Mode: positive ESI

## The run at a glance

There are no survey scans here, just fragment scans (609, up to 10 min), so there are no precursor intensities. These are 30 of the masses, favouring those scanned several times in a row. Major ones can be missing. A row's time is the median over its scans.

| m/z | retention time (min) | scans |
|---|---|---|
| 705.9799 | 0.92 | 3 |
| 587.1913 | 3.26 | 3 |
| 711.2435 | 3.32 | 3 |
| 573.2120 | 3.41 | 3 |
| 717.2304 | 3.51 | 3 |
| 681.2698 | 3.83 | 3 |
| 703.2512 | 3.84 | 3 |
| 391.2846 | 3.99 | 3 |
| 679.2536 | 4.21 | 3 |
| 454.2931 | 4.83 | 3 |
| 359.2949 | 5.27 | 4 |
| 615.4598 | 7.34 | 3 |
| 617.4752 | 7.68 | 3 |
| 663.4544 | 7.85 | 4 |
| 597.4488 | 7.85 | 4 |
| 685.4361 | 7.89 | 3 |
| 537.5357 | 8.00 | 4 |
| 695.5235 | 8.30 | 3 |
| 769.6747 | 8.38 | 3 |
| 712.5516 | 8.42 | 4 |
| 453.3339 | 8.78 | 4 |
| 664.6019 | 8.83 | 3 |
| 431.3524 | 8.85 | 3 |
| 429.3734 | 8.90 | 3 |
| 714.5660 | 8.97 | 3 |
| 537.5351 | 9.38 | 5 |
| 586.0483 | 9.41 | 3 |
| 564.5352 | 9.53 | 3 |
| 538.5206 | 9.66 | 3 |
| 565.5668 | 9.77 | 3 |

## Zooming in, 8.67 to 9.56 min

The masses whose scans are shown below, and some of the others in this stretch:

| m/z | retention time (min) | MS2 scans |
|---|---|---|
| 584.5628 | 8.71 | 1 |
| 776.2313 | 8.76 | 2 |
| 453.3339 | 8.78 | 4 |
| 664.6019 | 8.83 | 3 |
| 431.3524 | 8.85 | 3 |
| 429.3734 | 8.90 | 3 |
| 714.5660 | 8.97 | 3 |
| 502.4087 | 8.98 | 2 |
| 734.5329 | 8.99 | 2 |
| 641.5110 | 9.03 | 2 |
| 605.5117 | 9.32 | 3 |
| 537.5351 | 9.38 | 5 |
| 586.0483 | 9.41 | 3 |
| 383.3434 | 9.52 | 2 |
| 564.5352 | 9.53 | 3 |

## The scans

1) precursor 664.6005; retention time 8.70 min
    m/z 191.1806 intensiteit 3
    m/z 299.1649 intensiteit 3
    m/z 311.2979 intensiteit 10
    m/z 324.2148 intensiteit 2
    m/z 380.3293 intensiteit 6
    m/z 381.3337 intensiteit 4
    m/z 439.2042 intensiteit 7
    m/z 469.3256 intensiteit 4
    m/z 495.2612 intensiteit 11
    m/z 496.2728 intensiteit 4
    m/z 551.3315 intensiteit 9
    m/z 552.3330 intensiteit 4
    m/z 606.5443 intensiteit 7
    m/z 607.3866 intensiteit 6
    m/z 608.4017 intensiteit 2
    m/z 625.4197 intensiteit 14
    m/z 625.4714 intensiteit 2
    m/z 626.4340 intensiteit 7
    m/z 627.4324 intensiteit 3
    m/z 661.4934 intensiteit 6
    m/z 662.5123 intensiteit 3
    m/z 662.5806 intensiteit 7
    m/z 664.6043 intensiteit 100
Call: Ion formula probably C45H78NO2+. A better scan would help confirm this.

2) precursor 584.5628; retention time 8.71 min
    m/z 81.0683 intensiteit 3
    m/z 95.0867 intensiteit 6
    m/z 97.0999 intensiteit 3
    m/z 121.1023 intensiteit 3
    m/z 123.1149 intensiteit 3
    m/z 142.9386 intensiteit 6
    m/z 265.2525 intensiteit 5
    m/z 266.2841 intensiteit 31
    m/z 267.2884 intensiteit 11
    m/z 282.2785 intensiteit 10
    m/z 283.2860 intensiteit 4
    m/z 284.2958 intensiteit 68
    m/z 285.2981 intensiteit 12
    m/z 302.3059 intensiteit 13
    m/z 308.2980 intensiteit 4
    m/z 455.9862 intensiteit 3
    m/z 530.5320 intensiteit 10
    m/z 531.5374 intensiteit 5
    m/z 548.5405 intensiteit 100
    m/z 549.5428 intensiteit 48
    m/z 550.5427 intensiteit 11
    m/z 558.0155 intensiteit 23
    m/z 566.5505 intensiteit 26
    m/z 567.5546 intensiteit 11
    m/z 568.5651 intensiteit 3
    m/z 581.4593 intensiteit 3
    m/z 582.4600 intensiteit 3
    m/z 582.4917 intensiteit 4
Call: A weak lead: Cer 36:0;O3, C36H73NO4, [M+H]+. Estimated probability 0.89.
Peaks:
566.5505 C36H72NO3+ (loss of H2O)
548.5405 C36H70NO2+ (loss of 2 H2O)
302.3059 C18H40NO2+
284.2958 C18H38NO+
282.2785 C18H36NO+
266.2841 C18H36N+
265.2525 C18H33O+

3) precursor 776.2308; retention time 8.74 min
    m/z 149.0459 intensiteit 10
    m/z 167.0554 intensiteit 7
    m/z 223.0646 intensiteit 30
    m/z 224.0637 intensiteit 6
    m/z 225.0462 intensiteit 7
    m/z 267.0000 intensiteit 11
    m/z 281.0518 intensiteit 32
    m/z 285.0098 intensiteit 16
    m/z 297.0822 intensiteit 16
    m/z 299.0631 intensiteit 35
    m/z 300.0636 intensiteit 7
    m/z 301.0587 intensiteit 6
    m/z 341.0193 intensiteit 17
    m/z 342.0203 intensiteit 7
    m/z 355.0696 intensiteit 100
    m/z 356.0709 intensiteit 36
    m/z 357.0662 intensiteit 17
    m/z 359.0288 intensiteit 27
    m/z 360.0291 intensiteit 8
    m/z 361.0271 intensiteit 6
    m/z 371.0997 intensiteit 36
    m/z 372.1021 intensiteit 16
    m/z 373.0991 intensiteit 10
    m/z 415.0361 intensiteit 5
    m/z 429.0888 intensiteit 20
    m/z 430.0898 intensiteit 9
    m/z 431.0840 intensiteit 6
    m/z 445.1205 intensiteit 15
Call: Small ions: 149.0459 C6H5N4O+.

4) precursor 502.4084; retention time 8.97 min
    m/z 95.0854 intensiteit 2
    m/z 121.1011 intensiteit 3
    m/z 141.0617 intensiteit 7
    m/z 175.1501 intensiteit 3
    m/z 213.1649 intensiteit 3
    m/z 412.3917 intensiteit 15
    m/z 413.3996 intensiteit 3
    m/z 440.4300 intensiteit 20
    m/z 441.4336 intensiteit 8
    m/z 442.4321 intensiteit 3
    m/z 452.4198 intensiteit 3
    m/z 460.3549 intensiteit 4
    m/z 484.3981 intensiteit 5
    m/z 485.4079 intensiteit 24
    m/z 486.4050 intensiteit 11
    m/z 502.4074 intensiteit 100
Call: Precursor loses H2O to 484.3981. Small ions: 121.1011 C9H13+, 95.0854 C7H11+.

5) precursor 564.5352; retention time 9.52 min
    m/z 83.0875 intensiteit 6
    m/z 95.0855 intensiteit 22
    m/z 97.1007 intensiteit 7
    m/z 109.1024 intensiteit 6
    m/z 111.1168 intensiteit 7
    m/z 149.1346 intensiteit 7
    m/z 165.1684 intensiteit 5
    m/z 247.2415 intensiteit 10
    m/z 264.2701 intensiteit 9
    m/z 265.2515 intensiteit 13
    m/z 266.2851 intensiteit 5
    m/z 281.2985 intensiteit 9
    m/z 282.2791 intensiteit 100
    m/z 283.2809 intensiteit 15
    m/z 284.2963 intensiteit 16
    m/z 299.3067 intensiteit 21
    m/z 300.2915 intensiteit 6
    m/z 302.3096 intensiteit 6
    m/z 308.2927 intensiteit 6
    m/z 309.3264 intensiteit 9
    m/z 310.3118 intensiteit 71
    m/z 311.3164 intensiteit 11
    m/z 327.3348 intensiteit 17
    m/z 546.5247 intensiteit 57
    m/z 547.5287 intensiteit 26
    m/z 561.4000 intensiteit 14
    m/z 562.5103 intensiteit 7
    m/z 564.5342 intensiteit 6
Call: C36H70NO3+; most likely C36H69NO3 as [M+H]+. No structure assigned.

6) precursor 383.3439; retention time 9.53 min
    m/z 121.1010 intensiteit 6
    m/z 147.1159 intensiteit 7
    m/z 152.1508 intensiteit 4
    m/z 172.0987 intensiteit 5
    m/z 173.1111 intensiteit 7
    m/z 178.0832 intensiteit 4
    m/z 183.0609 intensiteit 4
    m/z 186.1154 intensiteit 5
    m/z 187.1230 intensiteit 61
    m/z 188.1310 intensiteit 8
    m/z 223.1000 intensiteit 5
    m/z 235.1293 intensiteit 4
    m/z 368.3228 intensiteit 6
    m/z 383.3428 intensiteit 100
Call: Ion formula probably C26H43N2+. A better scan would help confirm this. Estimated probability 0.71.
Peaks:
383.3428 C26H43N2+ (precursor)
188.1310 C12H16N2+•
187.1230 C12H15N2+ (loss of C14H28)
147.1159 C11H15+
121.1010 C9H13+

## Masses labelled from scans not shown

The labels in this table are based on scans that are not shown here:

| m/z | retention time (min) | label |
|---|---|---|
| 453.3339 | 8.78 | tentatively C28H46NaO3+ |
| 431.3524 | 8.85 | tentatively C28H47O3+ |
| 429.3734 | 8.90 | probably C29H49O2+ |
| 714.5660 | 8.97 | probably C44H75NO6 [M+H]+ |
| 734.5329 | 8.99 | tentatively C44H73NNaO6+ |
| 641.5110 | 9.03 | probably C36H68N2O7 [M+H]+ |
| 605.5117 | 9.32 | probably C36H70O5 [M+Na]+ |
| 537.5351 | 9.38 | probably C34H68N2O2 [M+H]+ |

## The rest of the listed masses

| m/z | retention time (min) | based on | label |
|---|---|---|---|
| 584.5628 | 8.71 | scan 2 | tentatively Cer 36:0;O3, C36H73NO4 [M+H]+ |
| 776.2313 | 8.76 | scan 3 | unknown |
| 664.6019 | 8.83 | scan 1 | tentatively C45H78NO2+ |
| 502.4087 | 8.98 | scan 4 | unknown |
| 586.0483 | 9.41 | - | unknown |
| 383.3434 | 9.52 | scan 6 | tentatively C26H43N2+ |
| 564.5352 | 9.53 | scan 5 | probably C36H69NO3 [M+H]+ |